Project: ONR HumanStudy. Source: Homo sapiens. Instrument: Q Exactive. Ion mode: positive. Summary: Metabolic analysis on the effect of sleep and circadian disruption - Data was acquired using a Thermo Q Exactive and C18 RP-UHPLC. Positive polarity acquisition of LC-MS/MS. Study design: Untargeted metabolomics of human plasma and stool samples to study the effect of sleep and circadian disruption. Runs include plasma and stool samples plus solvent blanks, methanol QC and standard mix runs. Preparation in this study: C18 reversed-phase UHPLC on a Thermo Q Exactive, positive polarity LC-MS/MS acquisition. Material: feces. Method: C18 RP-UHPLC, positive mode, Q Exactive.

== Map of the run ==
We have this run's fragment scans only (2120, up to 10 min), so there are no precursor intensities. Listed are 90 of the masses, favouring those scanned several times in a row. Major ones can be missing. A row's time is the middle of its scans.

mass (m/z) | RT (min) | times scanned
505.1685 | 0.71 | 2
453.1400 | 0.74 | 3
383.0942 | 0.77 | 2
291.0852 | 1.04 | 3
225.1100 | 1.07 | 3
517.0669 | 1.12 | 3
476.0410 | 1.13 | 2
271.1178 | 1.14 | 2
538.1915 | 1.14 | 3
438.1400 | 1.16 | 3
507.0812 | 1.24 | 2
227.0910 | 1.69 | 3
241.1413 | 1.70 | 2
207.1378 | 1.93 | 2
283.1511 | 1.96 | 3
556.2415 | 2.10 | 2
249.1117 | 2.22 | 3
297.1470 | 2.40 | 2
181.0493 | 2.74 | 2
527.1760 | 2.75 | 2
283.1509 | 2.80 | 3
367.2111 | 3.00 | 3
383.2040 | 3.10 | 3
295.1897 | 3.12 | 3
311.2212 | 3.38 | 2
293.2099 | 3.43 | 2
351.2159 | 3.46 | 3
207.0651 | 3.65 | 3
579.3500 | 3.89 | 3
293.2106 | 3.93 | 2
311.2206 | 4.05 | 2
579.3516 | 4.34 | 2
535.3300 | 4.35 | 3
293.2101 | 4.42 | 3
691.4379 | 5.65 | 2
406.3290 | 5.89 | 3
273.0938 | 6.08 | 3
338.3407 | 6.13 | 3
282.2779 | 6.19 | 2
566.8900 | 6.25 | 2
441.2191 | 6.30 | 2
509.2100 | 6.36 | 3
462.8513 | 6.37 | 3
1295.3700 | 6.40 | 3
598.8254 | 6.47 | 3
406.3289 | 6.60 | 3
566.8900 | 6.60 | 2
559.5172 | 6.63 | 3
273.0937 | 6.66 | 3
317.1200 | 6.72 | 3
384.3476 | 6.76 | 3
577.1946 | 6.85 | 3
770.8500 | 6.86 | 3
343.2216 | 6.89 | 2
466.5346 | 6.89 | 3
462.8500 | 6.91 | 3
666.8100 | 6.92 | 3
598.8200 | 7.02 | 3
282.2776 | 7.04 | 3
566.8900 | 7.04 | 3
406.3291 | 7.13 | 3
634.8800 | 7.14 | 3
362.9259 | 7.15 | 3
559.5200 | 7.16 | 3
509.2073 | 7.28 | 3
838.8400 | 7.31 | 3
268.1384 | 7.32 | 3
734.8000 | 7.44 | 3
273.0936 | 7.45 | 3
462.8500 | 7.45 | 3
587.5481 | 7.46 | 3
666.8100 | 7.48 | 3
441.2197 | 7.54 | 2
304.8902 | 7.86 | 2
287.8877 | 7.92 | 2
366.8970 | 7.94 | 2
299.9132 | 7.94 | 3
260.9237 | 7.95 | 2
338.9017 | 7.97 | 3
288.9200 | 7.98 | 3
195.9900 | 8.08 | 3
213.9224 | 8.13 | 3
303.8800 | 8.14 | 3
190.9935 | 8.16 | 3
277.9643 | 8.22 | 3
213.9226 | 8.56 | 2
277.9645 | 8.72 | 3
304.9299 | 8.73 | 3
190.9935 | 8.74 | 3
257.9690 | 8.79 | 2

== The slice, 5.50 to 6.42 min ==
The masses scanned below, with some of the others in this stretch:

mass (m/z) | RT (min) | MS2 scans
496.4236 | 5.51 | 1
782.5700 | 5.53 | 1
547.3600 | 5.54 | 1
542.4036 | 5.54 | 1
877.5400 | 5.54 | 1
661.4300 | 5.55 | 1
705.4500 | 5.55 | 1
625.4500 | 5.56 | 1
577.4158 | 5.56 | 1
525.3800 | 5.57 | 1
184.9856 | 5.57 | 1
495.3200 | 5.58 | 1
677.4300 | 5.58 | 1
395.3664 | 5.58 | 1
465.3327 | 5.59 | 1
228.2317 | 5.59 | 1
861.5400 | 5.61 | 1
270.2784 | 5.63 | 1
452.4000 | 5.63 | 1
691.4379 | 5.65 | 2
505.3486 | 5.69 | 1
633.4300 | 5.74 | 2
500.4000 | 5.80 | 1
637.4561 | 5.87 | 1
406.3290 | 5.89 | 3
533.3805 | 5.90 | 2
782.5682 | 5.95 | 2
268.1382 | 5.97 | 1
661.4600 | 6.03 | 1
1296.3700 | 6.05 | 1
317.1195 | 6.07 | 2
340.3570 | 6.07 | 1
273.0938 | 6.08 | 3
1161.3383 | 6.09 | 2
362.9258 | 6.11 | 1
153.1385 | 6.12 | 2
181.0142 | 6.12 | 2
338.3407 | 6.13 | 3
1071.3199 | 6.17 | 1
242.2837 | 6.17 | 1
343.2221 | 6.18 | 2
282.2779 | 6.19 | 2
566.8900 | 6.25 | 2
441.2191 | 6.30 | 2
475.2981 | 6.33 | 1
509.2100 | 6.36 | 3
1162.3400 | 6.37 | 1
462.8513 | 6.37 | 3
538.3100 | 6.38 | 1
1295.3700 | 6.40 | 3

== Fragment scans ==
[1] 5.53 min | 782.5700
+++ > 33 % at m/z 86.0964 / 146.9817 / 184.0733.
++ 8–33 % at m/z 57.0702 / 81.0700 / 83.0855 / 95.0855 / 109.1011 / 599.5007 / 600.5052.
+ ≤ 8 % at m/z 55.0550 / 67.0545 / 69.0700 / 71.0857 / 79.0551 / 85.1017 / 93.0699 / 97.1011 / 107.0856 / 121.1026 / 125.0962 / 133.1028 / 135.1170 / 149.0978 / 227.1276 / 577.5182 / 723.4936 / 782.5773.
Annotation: Likely formula C42H82NO8P ([M+Na]+, ion C42H82NNaO8P+). Likely class: Glycerophospholipids.
Peak assignments: 57.0702 C4H9+; 67.0545 C5H7+; 69.0700 C5H9+; 71.0857 C5H11+; 81.0700 C6H9+; 83.0855 C6H11+; 86.0964 C5H12N+; 93.0699 C7H9+; 95.0855 C7H11+; 97.1011 C7H13+; 107.0856 C8H11+; 109.1011 C8H13+; 125.0962 C8H13O+; 135.1170 C10H15+; 146.9817 C2H5NaO4P+; 227.1276 C12H19O4+; 600.5052 C33H72NNaO4P+ (C9H10O4 lost); 723.4936 C39H73NaO8P+ (C3H9N lost)

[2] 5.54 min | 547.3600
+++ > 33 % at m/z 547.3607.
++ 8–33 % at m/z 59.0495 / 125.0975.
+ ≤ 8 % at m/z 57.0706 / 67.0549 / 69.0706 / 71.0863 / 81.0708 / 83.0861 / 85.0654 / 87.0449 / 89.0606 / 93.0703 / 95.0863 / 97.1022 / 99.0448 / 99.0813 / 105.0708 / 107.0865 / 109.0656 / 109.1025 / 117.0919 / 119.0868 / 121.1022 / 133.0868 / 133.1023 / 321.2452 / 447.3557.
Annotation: Likely formula C30H52O7 ([M+Na]+, ion C30H52NaO7+).
Peak assignments: 57.0706 C4H9+; 59.0495 C3H7O+; 67.0549 C5H7+; 69.0706 C5H9+; 71.0863 C5H11+; 81.0708 C6H9+; 83.0861 C6H11+; 85.0654 C5H9O+; 87.0449 C4H7O2+; 93.0703 C7H9+; 95.0863 C7H11+; 97.1022 C7H13+; 99.0448 C5H7O2+; 99.0813 C6H11O+; 105.0708 C8H9+; 107.0865 C8H11+; 109.0656 C7H9O+; 109.1025 C8H13+; 117.0919 C6H13O2+; 119.0868 C9H11+; 121.1022 C9H13+; 133.1023 C10H13+; 547.3607 C30H52NaO7+ precursor

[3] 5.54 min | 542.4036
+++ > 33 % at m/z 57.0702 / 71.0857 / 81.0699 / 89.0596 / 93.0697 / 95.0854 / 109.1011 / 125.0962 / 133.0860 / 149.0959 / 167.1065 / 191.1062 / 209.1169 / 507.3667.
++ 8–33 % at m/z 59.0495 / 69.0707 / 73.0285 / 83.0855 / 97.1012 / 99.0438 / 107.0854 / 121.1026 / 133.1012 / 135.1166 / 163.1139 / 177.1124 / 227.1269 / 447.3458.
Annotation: Comes out with scan 2, and the two masses fit one molecule, C30H52O7, as [M+Na]+ there and [M+NH4]+ here. From this scan alone: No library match. Tentative formulas, best first: C30H56NO7+, score 0.49. Precursor loses H2O + NH3 to 507.3667. Low-mass fragments fit 135.1166 C10H15+, 133.1012 C10H13+, 109.1011 C8H13+, 107.0854 C8H11+, 97.1012 C7H13+, 95.0854 C7H11+, 93.0697 C7H9+, 89.0596 C4H9O2+, 83.0855 C6H11+, 81.0699 C6H9+, 73.0285 C3H5O2+, 71.0857 C5H11+, 69.0707 C5H9+, 59.0495 C3H7O+, 57.0702 C4H9+. Possible markers: 89.0596 (polyethylene glycol unit).

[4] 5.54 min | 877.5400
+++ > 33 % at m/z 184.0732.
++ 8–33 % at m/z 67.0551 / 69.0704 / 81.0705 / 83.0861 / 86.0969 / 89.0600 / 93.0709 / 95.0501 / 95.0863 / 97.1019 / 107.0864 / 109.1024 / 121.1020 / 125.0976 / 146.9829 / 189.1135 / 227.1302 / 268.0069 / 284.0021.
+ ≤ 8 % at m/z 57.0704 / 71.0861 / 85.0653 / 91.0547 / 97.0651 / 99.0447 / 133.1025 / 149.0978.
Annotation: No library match. No confident formula. Low-mass fragments fit 121.1020 C9H13+, 109.1024 C8H13+, 107.0864 C8H11+, 97.1019 C7H13+, 95.0863 C7H11+, 95.0501 C6H7O+, 93.0709 C7H9+, 91.0547 C7H7+, 89.0600 C4H9O2+, 86.0969 C5H12N+, 83.0861 C6H11+, 81.0705 C6H9+, 71.0861 C5H11+, 69.0704 C5H9+, 67.0551 C5H7+, 57.0704 C4H9+.

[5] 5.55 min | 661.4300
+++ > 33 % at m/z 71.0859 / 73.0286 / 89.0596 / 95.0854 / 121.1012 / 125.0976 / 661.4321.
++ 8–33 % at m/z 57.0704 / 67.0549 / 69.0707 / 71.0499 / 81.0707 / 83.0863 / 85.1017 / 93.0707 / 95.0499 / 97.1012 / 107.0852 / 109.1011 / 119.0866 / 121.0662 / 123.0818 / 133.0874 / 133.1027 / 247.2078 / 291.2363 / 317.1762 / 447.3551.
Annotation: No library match. No confident formula. Low-mass fragments fit 121.1012 C9H13+, 119.0866 C9H11+, 109.1011 C8H13+, 107.0852 C8H11+, 97.1012 C7H13+, 95.0854 C7H11+, 95.0499 C6H7O+, 93.0707 C7H9+, 89.0596 C4H9O2+, 85.1017 C6H13+, 83.0863 C6H11+, 81.0707 C6H9+, 73.0286 C3H5O2+, 71.0859 C5H11+, 71.0499 C4H7O+, 69.0707 C5H9+, 67.0549 C5H7+, 57.0704 C4H9+. Possible markers: 89.0596 (polyethylene glycol unit).

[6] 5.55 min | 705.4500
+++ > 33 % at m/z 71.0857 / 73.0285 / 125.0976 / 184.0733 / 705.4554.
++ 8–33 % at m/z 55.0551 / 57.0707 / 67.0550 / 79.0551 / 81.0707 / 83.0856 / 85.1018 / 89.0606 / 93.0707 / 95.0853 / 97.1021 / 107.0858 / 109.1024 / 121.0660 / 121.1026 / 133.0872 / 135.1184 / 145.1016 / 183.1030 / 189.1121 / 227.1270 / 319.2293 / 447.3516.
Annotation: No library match. No confident formula. Low-mass fragments fit 145.1016 C11H13+, 121.0660 C8H9O+, 109.1024 C8H13+, 107.0858 C8H11+, 97.1021 C7H13+, 95.0853 C7H11+, 93.0707 C7H9+, 89.0606 C4H9O2+, 85.1018 C6H13+, 83.0856 C6H11+, 81.0707 C6H9+, 79.0551 C6H7+, 73.0285 C3H5O2+, 71.0857 C5H11+, 67.0550 C5H7+, 57.0707 C4H9+, 55.0551 C4H7+. Possible markers: 89.0606 (polyethylene glycol unit).

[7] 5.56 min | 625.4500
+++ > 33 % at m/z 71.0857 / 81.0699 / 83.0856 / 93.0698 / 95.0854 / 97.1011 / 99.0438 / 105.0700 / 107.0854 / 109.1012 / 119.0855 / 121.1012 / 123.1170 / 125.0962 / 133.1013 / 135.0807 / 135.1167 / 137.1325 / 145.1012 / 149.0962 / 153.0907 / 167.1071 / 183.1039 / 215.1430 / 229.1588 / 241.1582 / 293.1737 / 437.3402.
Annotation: Best ion formula, uncertain: C32H65O11+. This ion alone may not settle the call.
Peak assignments: 71.0857 C5H11+; 81.0699 C6H9+; 83.0856 C6H11+; 93.0698 C7H9+; 95.0854 C7H11+; 97.1011 C7H13+; 99.0438 C5H7O2+; 105.0700 C8H9+; 107.0854 C8H11+; 109.1012 C8H13+; 119.0855 C9H11+; 121.1012 C9H13+; 123.1170 C9H15+; 125.0962 C8H13O+; 133.1013 C10H13+; 135.0807 C9H11O+; 135.1167 C10H15+; 137.1325 C10H17+; 145.1012 C11H13+; 149.0962 C10H13O+; 153.0907 C9H13O2+; 167.1071 C10H15O2+; 215.1430 C15H19O+; 229.1588 C16H21O+; 241.1582 C17H21O+; 293.1737 C17H25O4+

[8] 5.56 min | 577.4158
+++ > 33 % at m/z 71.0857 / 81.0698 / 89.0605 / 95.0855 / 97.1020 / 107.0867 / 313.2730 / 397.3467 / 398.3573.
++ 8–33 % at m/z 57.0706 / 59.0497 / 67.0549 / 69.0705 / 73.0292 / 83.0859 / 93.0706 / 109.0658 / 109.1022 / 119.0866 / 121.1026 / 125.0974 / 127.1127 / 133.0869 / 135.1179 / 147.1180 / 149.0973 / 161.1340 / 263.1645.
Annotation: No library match. No confident formula. Low-mass fragments fit 147.1180 C11H15+, 135.1179 C10H15+, 127.1127 C8H15O+, 125.0974 C8H13O+, 119.0866 C9H11+, 109.1022 C8H13+, 109.0658 C7H9O+, 107.0867 C8H11+, 97.1020 C7H13+, 95.0855 C7H11+, 93.0706 C7H9+, 89.0605 C4H9O2+, 83.0859 C6H11+, 81.0698 C6H9+, 73.0292 C3H5O2+, 71.0857 C5H11+, 69.0705 C5H9+, 67.0549 C5H7+, 59.0497 C3H7O+, 57.0706 C4H9+. Possible markers: 89.0605 (polyethylene glycol unit).

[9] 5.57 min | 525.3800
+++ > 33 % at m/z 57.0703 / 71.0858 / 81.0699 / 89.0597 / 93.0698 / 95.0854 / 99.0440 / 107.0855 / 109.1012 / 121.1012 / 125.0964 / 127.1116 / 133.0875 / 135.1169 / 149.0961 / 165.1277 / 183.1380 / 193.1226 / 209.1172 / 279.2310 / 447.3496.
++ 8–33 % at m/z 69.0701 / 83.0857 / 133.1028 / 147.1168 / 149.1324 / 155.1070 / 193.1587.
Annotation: Comes out with scan 2, and together they fit one molecule, C30H52O7, as [M+Na]+ there and [M+H]+ here. Going by this scan only: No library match. Tentative formulas, best first: C30H53O7+, score 0.37. Low-mass fragments fit 149.1324 C11H17+, 147.1168 C11H15+, 135.1169 C10H15+, 121.1012 C9H13+, 109.1012 C8H13+, 107.0855 C8H11+, 95.0854 C7H11+, 93.0698 C7H9+, 89.0597 C4H9O2+, 83.0857 C6H11+, 81.0699 C6H9+, 71.0858 C5H11+, 69.0701 C5H9+, 57.0703 C4H9+. Possible markers: 89.0597 (polyethylene glycol unit).

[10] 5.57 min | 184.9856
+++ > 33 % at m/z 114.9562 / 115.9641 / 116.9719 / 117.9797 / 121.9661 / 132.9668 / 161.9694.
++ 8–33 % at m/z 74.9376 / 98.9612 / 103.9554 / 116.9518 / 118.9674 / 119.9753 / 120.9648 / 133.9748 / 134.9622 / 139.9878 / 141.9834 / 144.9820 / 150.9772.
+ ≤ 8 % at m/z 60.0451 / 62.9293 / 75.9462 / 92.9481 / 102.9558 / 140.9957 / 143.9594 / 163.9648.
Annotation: Likely inorganic or metal-containing ion.

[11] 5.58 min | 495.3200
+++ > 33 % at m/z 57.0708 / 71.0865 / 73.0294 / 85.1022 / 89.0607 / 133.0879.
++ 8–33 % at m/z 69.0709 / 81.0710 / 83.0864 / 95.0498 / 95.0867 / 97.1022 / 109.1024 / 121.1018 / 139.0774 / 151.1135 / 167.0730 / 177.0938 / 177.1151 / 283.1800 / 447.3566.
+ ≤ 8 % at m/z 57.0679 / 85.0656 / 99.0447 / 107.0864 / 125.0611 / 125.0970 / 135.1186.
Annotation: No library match. No confident formula. Low-mass fragments fit 125.0970 C8H13O+, 121.1018 C9H13+, 109.1024 C8H13+, 107.0864 C8H11+, 97.1022 C7H13+, 95.0867 C7H11+, 89.0607 C4H9O2+, 85.1022 C6H13+, 85.0656 C5H9O+, 83.0864 C6H11+, 81.0710 C6H9+, 73.0294 C3H5O2+, 71.0865 C5H11+, 69.0709 C5H9+, 57.0708 C4H9+. Possible markers: 89.0607 (polyethylene glycol unit).

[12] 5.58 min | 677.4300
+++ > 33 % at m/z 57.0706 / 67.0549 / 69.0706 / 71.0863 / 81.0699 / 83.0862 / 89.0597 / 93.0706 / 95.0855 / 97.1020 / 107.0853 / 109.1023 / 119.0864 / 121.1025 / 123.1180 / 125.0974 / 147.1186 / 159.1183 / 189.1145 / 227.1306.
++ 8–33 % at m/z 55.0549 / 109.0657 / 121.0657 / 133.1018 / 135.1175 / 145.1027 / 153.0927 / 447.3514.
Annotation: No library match. No confident formula. Low-mass fragments fit 135.1175 C10H15+, 133.1018 C10H13+, 125.0974 C8H13O+, 123.1180 C9H15+, 121.1025 C9H13+, 121.0657 C8H9O+, 119.0864 C9H11+, 109.1023 C8H13+, 109.0657 C7H9O+, 107.0853 C8H11+, 97.1020 C7H13+, 95.0855 C7H11+, 93.0706 C7H9+, 89.0597 C4H9O2+, 83.0862 C6H11+, 81.0699 C6H9+, 71.0863 C5H11+, 69.0706 C5H9+, 67.0549 C5H7+, 57.0706 C4H9+, 55.0549 C4H7+. Possible markers: 89.0597 (polyethylene glycol unit).

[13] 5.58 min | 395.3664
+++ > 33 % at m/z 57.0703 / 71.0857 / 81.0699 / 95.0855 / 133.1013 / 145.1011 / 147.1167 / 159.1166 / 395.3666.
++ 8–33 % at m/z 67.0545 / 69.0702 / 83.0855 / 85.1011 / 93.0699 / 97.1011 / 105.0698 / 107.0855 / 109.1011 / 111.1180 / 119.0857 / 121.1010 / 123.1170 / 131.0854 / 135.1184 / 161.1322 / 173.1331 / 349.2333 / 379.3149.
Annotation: Likely formula C29H50O2 ([M+H-2H2O]+, ion C29H47+). Likely class: Steroids and steroid derivatives.
Peak assignments: 57.0703 C4H9+; 67.0545 C5H7+; 69.0702 C5H9+; 71.0857 C5H11+; 81.0699 C6H9+; 83.0855 C6H11+; 85.1011 C6H13+; 93.0699 C7H9+; 95.0855 C7H11+; 97.1011 C7H13+; 105.0698 C8H9+; 107.0855 C8H11+; 109.1011 C8H13+; 111.1180 C8H15+; 119.0857 C9H11+; 121.1010 C9H13+; 123.1170 C9H15+; 131.0854 C10H11+; 133.1013 C10H13+; 145.1011 C11H13+; 147.1167 C11H15+; 159.1166 C12H15+; 161.1322 C12H17+; 173.1331 C13H17+; 395.3666 C29H47+ precursor

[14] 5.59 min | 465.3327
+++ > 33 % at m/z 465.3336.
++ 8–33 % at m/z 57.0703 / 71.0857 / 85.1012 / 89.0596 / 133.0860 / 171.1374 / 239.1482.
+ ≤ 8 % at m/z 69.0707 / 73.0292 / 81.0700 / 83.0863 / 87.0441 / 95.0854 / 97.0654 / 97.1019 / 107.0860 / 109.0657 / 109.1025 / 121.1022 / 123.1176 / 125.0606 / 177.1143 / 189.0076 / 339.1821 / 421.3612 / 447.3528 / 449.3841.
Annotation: Best ion formula, uncertain: C29H46NaO3+. This ion alone may not settle the call.
Peak assignments: 57.0703 C4H9+; 69.0707 C5H9+; 71.0857 C5H11+; 73.0292 C3H5O2+; 81.0700 C6H9+; 83.0863 C6H11+; 85.1012 C6H13+; 87.0441 C4H7O2+; 95.0854 C7H11+; 97.0654 C6H9O+; 97.1019 C7H13+; 107.0860 C8H11+; 109.0657 C7H9O+; 109.1025 C8H13+; 121.1022 C9H13+; 123.1176 C9H15+; 125.0606 C7H9O2+; 171.1374 C10H19O2+; 465.3336 C29H46NaO3+ precursor

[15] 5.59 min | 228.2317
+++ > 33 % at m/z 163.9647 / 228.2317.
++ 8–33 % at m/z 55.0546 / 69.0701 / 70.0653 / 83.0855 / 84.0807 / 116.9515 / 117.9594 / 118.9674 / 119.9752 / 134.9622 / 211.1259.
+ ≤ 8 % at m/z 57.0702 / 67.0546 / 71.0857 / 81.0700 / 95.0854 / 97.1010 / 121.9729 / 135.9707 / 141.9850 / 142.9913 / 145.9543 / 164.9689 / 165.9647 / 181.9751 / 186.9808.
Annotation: Likely formula C14H29NO ([M+H]+, ion C14H30NO+). Some main peaks are unassigned, so the spectrum may be mixed.

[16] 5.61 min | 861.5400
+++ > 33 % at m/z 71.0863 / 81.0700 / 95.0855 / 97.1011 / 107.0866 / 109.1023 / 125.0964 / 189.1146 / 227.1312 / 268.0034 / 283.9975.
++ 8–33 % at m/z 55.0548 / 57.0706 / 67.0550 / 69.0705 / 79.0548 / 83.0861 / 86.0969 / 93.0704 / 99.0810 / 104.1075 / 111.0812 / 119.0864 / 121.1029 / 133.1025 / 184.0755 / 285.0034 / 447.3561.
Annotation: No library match. No confident formula. Low-mass fragments fit 119.0864 C9H11+, 111.0812 C7H11O+, 109.1023 C8H13+, 107.0866 C8H11+, 104.1075 C5H14NO+, 97.1011 C7H13+, 95.0855 C7H11+, 93.0704 C7H9+, 86.0969 C5H12N+, 83.0861 C6H11+, 81.0700 C6H9+, 79.0548 C6H7+, 71.0863 C5H11+, 69.0705 C5H9+, 67.0550 C5H7+, 57.0706 C4H9+, 55.0548 C4H7+. Possible markers: 104.1075 (choline).

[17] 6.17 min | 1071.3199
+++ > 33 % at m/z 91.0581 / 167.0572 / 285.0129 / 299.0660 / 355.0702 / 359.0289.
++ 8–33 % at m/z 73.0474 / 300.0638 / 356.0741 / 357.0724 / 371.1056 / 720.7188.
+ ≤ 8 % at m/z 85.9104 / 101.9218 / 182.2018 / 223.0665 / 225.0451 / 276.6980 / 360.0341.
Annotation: Likely siloxane background ion.

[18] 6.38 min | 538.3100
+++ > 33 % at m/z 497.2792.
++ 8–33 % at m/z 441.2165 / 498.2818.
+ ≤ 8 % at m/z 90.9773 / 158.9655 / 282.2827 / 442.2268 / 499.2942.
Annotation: Best ion formula, uncertain: C25H49NO9P+. The call may need more than this one scan.

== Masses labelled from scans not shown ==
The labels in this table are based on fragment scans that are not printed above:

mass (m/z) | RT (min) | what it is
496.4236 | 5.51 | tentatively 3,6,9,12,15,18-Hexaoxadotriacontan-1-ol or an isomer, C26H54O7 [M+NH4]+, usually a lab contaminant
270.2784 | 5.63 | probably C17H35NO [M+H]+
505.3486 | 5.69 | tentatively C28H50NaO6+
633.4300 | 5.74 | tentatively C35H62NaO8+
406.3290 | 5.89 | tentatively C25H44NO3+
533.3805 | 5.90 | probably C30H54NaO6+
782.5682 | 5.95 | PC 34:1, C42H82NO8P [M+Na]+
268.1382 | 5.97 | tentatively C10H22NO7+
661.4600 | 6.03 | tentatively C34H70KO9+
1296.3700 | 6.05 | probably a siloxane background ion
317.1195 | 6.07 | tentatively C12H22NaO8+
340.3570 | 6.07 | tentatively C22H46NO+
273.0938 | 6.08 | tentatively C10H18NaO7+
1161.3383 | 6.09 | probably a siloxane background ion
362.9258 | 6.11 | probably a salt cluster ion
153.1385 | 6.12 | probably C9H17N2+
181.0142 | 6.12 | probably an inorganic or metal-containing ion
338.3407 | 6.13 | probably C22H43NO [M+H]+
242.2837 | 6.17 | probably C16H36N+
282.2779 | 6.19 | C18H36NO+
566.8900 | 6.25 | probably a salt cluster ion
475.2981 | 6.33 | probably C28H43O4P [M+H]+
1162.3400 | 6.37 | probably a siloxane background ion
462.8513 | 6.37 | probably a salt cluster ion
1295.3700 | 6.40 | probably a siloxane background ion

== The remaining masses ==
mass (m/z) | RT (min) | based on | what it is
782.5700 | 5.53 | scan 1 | probably C42H82NO8P [M+Na]+
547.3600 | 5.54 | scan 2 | probably C30H52O7 [M+Na]+
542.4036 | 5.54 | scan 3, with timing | probably [M+NH4]+ of the molecule that gives 547.3600 (C30H52O7)
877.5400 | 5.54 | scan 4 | no label
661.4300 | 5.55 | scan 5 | no label
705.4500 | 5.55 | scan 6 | no label
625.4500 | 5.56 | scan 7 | tentatively C32H65O11+
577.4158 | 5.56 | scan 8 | no label
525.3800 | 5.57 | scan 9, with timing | probably [M+H]+ of the molecule that gives 547.3600 (C30H52O7)
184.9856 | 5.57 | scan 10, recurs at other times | probably an inorganic or metal-containing ion (perhaps background, or a peak's tail)
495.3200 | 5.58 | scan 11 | no label
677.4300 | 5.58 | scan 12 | no label
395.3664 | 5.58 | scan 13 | probably C29H50O2 [M+H-2H2O]+
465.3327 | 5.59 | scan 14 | tentatively C29H46NaO3+
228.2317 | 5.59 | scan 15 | probably C14H29NO [M+H]+ (the spectrum may be mixed)
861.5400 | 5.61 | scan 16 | no label
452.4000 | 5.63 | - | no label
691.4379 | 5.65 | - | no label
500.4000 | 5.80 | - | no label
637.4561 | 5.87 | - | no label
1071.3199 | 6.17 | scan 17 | probably a siloxane background ion
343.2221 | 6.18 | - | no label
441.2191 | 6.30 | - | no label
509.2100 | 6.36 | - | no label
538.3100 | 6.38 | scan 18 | tentatively C25H49NO9P+

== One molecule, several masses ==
- At 5.54 min, 3 masses probably come from one molecule, C30H52O7: 547.3600 [M+Na]+, 525.3800 [M+H]+ and 542.4036 [M+NH4]+.